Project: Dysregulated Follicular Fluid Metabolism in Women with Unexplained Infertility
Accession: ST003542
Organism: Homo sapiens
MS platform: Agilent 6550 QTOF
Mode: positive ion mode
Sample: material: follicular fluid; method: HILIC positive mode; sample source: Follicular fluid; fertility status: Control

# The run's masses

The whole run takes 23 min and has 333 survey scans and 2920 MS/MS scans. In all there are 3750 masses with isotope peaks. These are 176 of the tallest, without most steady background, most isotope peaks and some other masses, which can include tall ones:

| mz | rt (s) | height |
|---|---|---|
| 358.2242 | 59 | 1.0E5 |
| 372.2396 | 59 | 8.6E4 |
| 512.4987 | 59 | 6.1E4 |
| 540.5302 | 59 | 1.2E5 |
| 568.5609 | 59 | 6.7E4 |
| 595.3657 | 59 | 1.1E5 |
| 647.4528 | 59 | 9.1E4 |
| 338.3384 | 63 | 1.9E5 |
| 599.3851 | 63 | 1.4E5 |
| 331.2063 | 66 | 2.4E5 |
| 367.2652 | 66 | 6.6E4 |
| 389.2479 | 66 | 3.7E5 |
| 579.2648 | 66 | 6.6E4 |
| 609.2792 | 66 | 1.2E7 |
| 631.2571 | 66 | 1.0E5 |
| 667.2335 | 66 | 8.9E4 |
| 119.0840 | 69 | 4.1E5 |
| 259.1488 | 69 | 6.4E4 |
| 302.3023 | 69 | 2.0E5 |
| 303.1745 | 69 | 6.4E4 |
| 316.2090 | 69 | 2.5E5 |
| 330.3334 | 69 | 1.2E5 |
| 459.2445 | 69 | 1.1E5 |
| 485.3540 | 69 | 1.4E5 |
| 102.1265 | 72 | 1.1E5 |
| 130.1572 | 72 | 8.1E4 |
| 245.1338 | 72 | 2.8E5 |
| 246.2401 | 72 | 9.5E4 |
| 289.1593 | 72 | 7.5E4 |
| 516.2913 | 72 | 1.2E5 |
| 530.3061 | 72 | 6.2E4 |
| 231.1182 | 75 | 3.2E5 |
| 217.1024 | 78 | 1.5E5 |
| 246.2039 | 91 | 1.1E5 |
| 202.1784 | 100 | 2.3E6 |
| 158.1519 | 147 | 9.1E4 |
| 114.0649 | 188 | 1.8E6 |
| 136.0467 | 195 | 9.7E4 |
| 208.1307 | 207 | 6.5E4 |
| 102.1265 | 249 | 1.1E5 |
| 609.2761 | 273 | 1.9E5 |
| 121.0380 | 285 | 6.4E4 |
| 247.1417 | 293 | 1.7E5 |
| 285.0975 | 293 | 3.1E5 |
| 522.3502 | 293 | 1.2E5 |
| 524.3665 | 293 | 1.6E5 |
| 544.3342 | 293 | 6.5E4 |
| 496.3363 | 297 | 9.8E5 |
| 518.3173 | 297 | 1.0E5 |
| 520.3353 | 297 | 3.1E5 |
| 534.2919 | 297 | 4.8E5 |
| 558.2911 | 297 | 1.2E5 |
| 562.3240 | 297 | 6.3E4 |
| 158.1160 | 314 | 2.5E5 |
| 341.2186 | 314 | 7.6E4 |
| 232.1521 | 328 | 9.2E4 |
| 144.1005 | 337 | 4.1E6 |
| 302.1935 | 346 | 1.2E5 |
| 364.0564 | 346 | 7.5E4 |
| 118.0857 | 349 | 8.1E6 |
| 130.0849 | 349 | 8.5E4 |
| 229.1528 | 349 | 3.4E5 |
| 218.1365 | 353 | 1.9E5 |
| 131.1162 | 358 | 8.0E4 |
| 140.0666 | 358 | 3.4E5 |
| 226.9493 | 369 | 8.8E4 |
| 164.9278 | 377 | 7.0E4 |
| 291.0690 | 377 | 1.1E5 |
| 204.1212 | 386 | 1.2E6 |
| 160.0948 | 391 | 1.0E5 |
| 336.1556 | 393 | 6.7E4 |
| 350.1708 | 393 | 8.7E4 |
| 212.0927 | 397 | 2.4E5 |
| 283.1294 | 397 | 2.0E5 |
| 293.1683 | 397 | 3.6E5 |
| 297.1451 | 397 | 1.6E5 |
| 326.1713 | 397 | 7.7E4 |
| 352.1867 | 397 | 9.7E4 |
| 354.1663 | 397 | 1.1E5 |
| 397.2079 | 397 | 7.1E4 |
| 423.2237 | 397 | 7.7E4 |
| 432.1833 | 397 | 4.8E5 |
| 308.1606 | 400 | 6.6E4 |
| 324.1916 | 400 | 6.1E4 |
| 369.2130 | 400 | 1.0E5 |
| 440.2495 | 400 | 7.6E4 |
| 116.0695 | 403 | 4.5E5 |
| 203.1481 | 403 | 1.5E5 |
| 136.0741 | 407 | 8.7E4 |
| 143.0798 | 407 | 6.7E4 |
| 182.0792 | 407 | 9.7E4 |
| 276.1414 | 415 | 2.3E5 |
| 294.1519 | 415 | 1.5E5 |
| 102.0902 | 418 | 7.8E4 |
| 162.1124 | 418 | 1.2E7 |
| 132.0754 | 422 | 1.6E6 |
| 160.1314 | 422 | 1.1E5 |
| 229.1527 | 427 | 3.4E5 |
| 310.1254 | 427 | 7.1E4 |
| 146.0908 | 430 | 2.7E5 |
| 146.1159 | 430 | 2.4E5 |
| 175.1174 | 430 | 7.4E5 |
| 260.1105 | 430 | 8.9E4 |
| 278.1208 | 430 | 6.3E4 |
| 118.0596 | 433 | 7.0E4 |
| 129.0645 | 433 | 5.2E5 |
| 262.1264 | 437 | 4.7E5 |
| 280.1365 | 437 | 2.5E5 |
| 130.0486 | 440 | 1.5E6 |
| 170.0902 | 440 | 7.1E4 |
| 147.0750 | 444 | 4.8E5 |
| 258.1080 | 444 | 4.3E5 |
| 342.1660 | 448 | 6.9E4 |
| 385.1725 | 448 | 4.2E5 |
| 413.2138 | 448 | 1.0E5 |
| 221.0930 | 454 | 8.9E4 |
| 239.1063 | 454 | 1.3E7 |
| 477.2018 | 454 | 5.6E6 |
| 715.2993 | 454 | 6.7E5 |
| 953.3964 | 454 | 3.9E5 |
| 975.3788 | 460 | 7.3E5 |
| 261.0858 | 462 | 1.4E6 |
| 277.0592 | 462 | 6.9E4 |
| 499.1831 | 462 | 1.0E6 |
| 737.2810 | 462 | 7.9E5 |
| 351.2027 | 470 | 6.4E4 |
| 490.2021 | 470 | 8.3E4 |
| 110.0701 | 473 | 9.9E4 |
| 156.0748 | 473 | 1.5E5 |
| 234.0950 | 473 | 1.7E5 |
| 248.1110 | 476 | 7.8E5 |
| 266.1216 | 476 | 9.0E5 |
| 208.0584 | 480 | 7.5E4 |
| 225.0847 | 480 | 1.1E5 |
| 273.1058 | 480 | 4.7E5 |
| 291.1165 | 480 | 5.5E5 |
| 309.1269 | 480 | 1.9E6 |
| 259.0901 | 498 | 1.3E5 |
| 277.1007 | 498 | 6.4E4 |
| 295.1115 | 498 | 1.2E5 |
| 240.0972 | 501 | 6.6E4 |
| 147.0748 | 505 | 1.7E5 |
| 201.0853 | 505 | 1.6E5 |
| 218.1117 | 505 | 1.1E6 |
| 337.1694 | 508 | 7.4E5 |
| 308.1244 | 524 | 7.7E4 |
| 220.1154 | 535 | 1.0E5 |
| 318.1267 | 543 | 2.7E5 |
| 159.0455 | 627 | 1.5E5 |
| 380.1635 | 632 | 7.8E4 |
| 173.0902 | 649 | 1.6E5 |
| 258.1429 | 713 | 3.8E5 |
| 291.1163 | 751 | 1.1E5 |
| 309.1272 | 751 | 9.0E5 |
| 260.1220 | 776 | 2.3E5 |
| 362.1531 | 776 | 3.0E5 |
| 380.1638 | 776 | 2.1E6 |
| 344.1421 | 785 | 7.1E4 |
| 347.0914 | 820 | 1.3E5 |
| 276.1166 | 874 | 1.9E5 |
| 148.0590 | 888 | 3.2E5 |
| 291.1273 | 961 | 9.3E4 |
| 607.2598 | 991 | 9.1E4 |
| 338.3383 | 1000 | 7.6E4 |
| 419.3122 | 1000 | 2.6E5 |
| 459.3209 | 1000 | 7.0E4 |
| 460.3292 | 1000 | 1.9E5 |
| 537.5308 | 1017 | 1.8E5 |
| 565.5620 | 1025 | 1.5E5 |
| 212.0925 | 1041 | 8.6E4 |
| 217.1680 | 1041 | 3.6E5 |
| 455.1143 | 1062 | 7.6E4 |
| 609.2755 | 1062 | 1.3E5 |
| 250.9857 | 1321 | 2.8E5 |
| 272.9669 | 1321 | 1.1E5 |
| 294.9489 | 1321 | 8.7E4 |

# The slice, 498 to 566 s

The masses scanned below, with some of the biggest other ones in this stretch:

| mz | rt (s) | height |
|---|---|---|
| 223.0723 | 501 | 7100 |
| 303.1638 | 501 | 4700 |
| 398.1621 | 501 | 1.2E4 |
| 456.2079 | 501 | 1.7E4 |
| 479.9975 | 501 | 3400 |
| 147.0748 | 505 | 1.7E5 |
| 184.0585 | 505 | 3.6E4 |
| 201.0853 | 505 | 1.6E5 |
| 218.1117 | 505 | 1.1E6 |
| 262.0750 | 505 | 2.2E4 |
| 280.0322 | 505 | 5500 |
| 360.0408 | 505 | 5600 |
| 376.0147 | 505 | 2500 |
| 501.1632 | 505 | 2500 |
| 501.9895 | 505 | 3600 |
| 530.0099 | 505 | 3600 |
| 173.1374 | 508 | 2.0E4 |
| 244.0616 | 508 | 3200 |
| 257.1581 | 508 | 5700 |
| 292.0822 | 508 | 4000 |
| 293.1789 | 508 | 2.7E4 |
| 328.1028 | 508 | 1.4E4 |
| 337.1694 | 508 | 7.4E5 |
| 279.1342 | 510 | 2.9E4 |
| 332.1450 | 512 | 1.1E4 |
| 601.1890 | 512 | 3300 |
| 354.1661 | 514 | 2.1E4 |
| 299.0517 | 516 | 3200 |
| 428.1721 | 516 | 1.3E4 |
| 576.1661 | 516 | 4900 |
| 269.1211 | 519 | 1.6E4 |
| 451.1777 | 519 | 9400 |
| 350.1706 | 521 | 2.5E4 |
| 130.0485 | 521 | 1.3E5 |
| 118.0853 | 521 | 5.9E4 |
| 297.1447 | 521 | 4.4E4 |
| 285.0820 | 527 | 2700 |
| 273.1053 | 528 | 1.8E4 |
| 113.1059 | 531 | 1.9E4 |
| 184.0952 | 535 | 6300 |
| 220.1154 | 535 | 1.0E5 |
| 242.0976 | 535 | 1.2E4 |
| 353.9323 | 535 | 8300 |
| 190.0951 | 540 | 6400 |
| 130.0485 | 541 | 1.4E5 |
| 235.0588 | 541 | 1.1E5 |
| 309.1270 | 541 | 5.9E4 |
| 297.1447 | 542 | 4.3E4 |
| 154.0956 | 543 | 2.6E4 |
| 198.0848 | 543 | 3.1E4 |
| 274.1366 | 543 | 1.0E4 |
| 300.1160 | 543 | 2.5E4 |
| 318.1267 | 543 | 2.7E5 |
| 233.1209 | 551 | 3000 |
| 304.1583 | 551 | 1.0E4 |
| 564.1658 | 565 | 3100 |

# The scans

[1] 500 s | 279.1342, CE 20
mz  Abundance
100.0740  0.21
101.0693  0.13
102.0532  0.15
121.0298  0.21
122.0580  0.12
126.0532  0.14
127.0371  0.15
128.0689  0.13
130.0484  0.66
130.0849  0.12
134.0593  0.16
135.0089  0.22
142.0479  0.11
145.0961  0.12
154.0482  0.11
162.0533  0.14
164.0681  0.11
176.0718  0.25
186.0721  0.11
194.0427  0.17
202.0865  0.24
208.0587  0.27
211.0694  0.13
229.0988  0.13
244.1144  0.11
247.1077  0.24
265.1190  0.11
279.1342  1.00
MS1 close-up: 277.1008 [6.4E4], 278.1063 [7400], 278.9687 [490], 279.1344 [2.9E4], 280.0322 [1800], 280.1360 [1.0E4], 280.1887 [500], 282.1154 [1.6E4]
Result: Precursor loses CH4O to 247.1077. Small ions: 145.0961 C6H13N2O2+, 130.0484 C5H8NO3+, 102.0532 C4H8NO2+, 101.0693 C4H9N2O+.

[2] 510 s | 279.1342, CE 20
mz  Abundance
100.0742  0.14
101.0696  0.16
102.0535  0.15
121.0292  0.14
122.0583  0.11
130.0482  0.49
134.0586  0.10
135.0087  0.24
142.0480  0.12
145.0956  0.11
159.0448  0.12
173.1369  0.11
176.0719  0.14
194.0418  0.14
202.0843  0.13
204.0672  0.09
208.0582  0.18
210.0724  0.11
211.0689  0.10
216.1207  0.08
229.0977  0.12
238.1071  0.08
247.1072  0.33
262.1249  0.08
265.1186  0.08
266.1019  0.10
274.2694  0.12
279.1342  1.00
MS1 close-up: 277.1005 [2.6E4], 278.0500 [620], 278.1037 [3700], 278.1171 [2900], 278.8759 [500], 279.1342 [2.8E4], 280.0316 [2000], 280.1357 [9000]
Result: Precursor loses CH4O to 247.1072. Small ions: 145.0956 C6H13N2O2+, 130.0482 C5H8NO3+, 102.0535 C4H8NO2+, 101.0696 C4H9N2O+.

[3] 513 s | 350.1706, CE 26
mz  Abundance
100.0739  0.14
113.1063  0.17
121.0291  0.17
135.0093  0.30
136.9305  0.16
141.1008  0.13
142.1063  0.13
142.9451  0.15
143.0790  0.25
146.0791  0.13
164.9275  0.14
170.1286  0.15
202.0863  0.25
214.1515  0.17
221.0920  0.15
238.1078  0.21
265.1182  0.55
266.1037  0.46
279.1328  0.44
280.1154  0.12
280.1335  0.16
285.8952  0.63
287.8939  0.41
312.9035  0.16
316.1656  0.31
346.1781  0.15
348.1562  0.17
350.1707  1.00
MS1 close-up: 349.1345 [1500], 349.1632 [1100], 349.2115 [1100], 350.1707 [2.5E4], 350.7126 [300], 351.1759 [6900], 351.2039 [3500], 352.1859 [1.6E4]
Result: Small ions: 146.0791 C6H12NO3+, 113.1063 C6H13N2+.

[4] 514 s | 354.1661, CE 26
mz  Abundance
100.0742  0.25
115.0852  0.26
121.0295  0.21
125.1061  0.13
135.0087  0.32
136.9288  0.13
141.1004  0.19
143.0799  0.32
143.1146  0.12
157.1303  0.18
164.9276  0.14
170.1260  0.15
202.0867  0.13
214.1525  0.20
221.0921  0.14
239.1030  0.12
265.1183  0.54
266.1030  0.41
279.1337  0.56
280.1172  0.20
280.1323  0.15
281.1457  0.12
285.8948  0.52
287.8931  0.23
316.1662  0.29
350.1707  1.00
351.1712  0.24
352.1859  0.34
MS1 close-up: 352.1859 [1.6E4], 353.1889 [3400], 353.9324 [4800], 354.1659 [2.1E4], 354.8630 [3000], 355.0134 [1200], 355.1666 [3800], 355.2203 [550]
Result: Precursor loses C2H5NO2 to 279.1337. Small ions: 143.0799 C6H11N2O2+, 125.1061 C7H13N2+, 115.0852 C5H11N2O+.

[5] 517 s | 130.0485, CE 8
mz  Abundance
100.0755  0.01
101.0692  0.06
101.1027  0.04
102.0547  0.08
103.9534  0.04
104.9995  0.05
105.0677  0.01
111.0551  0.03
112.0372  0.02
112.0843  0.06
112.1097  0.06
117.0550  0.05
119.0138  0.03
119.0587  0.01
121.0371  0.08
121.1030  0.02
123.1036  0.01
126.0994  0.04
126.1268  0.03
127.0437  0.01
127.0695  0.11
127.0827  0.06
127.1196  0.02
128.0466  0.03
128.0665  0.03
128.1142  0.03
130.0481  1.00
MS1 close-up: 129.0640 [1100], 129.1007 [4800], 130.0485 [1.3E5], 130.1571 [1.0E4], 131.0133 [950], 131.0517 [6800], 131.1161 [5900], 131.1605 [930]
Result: Tentative composition C5H8NO3+.

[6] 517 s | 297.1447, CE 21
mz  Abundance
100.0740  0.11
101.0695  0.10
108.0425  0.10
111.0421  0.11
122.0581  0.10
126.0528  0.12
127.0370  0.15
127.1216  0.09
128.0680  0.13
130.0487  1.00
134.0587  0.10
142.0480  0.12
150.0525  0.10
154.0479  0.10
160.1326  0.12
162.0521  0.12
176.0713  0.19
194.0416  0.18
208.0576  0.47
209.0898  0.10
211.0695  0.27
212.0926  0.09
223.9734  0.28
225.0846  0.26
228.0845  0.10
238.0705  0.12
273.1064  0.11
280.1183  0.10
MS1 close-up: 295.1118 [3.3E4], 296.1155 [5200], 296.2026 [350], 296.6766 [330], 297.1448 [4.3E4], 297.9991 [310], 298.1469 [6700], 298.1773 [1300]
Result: Precursor loses NH3 to 280.1183, C3H9N to 238.0705. Small ions: 160.1326 C8H18NO2+, 130.0487 C5H8NO3+, 127.1216 C7H15N2+, 101.0695 C4H9N2O+.

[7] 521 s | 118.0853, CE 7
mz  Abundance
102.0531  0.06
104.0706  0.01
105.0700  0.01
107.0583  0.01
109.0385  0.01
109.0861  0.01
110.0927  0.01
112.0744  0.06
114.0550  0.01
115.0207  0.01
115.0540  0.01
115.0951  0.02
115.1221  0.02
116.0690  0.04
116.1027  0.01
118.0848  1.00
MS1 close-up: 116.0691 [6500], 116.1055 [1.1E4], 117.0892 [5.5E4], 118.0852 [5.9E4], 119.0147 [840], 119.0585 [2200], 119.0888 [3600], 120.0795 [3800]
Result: Composition C5H12NO2+; not identified further. This scan alone may not settle the call.

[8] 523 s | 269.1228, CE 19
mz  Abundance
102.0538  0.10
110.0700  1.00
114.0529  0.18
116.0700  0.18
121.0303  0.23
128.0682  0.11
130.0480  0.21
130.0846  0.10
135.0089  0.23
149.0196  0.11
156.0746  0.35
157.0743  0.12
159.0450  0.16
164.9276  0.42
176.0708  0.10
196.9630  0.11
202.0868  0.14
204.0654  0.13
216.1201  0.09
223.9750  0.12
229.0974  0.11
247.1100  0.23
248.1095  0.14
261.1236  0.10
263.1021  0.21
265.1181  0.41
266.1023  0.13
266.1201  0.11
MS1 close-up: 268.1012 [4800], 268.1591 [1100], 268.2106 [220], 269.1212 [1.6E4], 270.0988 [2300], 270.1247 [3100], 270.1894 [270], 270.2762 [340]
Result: [M+H]+ of C11H16N4O4; a weak lead is N-Acetyl-L-carnosine, CC(=O)NCCC(=O)NC(Cc1cnc[nH]1)C(=O)O or something close to it.

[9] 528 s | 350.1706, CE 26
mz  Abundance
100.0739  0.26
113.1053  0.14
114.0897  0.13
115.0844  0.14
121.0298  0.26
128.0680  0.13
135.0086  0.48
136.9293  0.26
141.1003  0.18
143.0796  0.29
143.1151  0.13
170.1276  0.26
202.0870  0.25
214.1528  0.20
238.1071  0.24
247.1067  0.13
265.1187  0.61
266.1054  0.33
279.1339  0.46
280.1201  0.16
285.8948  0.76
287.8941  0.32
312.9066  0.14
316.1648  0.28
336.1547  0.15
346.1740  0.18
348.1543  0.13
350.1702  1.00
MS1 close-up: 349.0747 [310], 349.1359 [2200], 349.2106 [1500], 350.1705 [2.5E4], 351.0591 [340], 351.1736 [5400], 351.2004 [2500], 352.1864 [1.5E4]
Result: Small ions: 143.0796 C6H11N2O2+.

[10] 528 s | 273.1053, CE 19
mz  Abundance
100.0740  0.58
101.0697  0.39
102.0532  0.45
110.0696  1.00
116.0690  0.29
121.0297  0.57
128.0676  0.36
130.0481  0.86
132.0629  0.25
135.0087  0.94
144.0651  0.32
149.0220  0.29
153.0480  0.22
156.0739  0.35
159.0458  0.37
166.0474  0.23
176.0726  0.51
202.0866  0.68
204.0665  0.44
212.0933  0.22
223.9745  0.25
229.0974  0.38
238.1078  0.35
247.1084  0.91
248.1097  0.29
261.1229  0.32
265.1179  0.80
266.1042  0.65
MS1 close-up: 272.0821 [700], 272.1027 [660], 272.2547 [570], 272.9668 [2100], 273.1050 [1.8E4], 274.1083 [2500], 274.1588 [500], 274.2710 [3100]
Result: Small ions: 144.0651 C6H10NO3+, 130.0481 C5H8NO3+, 116.0690 C5H10NO2+, 110.0696 C5H8N3+, 102.0532 C4H8NO2+, 101.0697 C4H9N2O+.

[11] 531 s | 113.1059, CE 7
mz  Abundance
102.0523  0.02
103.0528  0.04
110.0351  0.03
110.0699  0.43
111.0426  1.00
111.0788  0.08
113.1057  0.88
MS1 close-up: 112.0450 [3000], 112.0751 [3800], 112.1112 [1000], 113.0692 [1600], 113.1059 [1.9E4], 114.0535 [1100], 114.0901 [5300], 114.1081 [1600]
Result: Tentative composition C6H13N2+. Possibly formed in the source. Much of the strong signal is not assigned to this ion.

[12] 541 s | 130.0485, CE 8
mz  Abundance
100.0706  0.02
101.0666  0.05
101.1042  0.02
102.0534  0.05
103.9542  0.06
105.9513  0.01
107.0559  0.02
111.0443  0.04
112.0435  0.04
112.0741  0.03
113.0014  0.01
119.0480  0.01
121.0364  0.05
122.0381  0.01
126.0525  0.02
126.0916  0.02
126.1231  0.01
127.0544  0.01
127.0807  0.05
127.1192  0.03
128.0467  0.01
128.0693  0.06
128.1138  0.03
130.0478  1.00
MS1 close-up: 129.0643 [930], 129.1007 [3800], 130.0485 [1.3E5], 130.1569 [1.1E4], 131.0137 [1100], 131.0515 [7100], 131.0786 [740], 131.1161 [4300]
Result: Tentative composition C5H8NO3+. This scan alone may not settle the call.

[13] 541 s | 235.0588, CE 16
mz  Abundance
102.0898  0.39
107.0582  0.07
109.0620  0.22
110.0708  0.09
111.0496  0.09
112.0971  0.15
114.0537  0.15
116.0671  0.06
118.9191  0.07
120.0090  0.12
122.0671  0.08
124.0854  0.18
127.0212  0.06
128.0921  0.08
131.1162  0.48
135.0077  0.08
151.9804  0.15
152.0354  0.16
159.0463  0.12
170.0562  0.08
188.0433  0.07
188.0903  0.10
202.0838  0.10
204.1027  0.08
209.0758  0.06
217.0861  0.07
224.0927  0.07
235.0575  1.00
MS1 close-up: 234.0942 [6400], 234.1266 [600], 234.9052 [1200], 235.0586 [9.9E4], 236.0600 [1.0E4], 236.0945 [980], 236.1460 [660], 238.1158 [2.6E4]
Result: Small ions: 124.0854 C6H10N3+, 114.0537 C5H8NO2+.

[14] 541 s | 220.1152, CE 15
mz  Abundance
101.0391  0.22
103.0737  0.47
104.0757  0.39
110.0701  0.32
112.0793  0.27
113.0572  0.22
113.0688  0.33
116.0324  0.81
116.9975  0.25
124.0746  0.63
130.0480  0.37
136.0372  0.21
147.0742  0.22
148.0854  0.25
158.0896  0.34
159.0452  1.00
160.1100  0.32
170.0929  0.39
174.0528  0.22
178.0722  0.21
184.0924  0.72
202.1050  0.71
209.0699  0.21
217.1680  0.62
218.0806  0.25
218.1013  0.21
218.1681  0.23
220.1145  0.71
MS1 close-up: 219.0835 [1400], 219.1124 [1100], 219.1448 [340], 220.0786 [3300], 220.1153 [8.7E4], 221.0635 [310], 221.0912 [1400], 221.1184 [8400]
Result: Precursor loses H2O to 202.1050. Small ions: 160.1100 C11H14N+, 130.0480 C5H8NO3+, 116.0324 C4H6NO3+, 110.0701 C5H8N3+.

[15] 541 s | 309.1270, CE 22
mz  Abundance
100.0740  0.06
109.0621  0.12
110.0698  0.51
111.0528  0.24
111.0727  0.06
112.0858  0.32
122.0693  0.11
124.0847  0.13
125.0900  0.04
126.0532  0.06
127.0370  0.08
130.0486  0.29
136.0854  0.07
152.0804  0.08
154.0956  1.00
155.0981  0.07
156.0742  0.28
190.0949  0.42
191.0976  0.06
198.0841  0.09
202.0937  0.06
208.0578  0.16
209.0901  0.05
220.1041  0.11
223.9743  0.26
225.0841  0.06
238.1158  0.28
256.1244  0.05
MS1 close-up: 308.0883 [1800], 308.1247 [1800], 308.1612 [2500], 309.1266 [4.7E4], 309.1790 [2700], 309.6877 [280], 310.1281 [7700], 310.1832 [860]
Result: Tentative composition C11H21N2O8+. The call may need more than this one scan.

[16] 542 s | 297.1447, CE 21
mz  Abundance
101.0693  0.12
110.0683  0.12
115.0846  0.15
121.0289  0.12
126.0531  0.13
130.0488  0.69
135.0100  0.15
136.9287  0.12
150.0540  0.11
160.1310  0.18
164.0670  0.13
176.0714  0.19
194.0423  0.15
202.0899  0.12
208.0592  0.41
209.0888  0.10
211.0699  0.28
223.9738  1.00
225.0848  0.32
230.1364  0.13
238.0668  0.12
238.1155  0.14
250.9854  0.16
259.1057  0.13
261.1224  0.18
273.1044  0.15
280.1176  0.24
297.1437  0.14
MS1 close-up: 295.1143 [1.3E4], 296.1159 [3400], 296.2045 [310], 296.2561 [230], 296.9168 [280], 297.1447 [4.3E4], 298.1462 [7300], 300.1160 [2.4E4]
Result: Precursor loses NH3 to 280.1176, 2 H2O to 261.1224. Small ions: 130.0488 C5H8NO3+, 101.0693 C4H9N2O+.

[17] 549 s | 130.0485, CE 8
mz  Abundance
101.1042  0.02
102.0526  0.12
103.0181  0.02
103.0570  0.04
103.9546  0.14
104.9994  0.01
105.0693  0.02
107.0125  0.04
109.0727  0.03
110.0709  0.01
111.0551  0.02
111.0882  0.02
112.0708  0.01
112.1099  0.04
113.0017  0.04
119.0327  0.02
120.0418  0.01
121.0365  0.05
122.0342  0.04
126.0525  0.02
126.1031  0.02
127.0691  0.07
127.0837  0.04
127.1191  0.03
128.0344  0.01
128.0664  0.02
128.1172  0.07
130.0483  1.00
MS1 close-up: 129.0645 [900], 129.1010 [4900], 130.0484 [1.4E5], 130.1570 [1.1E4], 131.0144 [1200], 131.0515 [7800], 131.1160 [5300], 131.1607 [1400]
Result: Tentative composition C5H8NO3+. This scan alone may not settle the call.

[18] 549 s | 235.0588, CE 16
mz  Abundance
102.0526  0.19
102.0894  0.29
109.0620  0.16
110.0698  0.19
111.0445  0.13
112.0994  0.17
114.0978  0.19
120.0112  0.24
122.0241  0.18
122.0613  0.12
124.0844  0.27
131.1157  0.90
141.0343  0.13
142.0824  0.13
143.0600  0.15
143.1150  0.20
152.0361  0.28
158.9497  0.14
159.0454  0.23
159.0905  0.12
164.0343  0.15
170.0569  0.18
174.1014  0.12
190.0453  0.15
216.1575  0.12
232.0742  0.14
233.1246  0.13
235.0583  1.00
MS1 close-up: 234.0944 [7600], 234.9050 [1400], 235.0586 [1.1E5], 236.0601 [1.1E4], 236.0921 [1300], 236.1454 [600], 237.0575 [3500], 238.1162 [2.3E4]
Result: Small ions: 110.0698 C5H8N3+.

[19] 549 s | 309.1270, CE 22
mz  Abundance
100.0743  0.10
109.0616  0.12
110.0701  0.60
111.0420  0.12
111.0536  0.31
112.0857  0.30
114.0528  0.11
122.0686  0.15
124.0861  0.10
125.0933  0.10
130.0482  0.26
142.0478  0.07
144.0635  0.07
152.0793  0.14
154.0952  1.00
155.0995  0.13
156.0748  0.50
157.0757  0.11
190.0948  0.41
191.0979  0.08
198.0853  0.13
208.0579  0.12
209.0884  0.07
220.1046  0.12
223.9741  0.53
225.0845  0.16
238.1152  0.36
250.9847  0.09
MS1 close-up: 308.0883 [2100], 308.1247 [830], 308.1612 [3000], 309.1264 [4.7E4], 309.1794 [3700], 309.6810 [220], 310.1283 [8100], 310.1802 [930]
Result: Tentative composition C11H21N2O8+. The call may need more than this one scan.

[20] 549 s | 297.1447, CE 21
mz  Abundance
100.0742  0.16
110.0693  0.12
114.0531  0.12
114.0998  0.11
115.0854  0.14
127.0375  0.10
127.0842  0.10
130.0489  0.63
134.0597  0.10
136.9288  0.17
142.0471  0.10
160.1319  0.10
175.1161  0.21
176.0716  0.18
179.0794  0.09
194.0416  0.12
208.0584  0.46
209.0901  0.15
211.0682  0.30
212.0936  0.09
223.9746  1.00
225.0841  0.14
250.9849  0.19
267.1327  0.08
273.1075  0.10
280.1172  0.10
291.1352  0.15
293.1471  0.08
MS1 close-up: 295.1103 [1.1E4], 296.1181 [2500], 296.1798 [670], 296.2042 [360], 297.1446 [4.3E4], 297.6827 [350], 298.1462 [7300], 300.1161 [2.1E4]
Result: Small ions: 130.0489 C5H8NO3+, 115.0854 C5H11N2O+.

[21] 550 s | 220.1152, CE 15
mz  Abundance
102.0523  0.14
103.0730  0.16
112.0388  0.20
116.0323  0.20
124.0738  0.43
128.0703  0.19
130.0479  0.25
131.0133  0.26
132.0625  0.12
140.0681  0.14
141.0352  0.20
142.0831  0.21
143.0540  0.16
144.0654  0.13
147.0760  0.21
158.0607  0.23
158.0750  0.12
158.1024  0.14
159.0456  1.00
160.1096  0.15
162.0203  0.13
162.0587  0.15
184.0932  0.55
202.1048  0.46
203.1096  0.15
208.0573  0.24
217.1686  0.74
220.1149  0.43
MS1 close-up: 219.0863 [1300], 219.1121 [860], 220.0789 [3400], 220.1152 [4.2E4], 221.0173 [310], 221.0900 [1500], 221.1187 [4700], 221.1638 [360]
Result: Tentative composition C9H18NO5+. This scan alone may not settle the call. Much of the strong signal is not assigned to this ion.

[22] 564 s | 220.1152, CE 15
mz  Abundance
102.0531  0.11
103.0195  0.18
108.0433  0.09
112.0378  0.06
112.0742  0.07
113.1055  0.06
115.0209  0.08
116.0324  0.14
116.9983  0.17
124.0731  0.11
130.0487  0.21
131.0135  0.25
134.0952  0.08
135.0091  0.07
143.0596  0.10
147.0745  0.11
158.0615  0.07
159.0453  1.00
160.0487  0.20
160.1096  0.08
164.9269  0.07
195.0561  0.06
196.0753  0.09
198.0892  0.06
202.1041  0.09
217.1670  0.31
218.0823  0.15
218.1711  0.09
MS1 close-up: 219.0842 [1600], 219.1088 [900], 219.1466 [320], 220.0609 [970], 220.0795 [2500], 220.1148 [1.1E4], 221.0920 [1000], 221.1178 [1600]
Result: Tentative composition C9H18NO5+. The call may need more than this one scan. Much of the strong signal is not assigned to this ion.

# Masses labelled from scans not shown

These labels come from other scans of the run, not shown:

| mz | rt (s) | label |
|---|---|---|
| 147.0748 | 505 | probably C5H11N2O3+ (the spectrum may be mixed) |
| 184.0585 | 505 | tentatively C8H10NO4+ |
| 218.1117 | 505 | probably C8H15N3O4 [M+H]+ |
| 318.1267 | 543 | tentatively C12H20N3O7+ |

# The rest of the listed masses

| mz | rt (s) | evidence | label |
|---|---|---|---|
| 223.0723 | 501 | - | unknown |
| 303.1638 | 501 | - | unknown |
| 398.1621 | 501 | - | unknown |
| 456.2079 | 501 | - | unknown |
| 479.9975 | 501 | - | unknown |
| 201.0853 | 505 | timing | probably [M+H-NH3]+ of the molecule that gives 218.1117 (C8H15N3O4) |
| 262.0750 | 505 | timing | probably [M+2Na-H]+ of the molecule that gives 218.1117 (C8H15N3O4) |
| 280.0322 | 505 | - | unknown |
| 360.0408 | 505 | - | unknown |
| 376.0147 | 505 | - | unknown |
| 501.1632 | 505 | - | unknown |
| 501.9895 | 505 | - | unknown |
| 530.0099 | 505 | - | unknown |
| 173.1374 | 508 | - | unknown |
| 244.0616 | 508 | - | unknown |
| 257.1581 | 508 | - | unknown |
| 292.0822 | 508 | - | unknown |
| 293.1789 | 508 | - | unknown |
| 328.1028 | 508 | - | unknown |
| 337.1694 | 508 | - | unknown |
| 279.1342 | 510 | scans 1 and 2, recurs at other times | unknown (perhaps background, or a peak's tail) |
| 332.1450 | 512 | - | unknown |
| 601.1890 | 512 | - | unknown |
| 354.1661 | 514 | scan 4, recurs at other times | unknown (perhaps background, or a peak's tail) |
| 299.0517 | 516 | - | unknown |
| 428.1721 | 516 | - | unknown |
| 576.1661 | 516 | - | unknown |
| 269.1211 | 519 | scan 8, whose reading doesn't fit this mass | unknown |
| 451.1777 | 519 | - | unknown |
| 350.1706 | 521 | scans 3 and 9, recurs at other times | unknown (perhaps background, or a peak's tail) |
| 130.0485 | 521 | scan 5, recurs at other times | tentatively C5H8NO3+ (perhaps background, or a peak's tail) |
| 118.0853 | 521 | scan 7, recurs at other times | probably C5H12NO2+ (perhaps background, or a peak's tail) |
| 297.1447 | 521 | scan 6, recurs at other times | unknown (perhaps background, or a peak's tail) |
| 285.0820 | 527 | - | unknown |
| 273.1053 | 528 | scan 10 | unknown |
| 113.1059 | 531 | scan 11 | tentatively C6H13N2+ (the spectrum may be mixed) |
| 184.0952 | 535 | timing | probably [M+H-2H2O]+ of the molecule that gives 220.1154 (tentatively C9H17NO5) |
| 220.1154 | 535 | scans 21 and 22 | tentatively C9H18NO5+ (the spectrum may be mixed), which with 242.0976 and 184.0952 fits [M+H]+ of C9H17NO5 |
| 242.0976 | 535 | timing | probably [M+Na]+ of the molecule that gives 220.1154 (tentatively C9H17NO5) |
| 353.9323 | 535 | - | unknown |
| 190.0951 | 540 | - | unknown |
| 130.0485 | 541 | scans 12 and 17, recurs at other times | tentatively C5H8NO3+ (perhaps background, or a peak's tail) |
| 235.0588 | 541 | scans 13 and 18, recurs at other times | unknown (perhaps background, or a peak's tail) |
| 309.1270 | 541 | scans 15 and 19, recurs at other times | tentatively C11H21N2O8+ (perhaps background, or a peak's tail) |
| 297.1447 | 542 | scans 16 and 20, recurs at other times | unknown (perhaps background, or a peak's tail) |
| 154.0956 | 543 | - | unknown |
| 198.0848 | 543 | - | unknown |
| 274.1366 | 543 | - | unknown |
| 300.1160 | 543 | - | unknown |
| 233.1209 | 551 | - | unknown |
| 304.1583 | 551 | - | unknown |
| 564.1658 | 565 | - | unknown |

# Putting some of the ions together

- At 505 s, 3 masses probably come from one molecule, C8H15N3O4: 218.1117 [M+H]+, 262.0750 [M+2Na-H]+ and 201.0853 [M+H-NH3]+.
- At 535 s, 3 masses probably come from one molecule, C9H17NO5: 220.1154 [M+H]+, 242.0976 [M+Na]+ and 184.0952 [M+H-2H2O]+.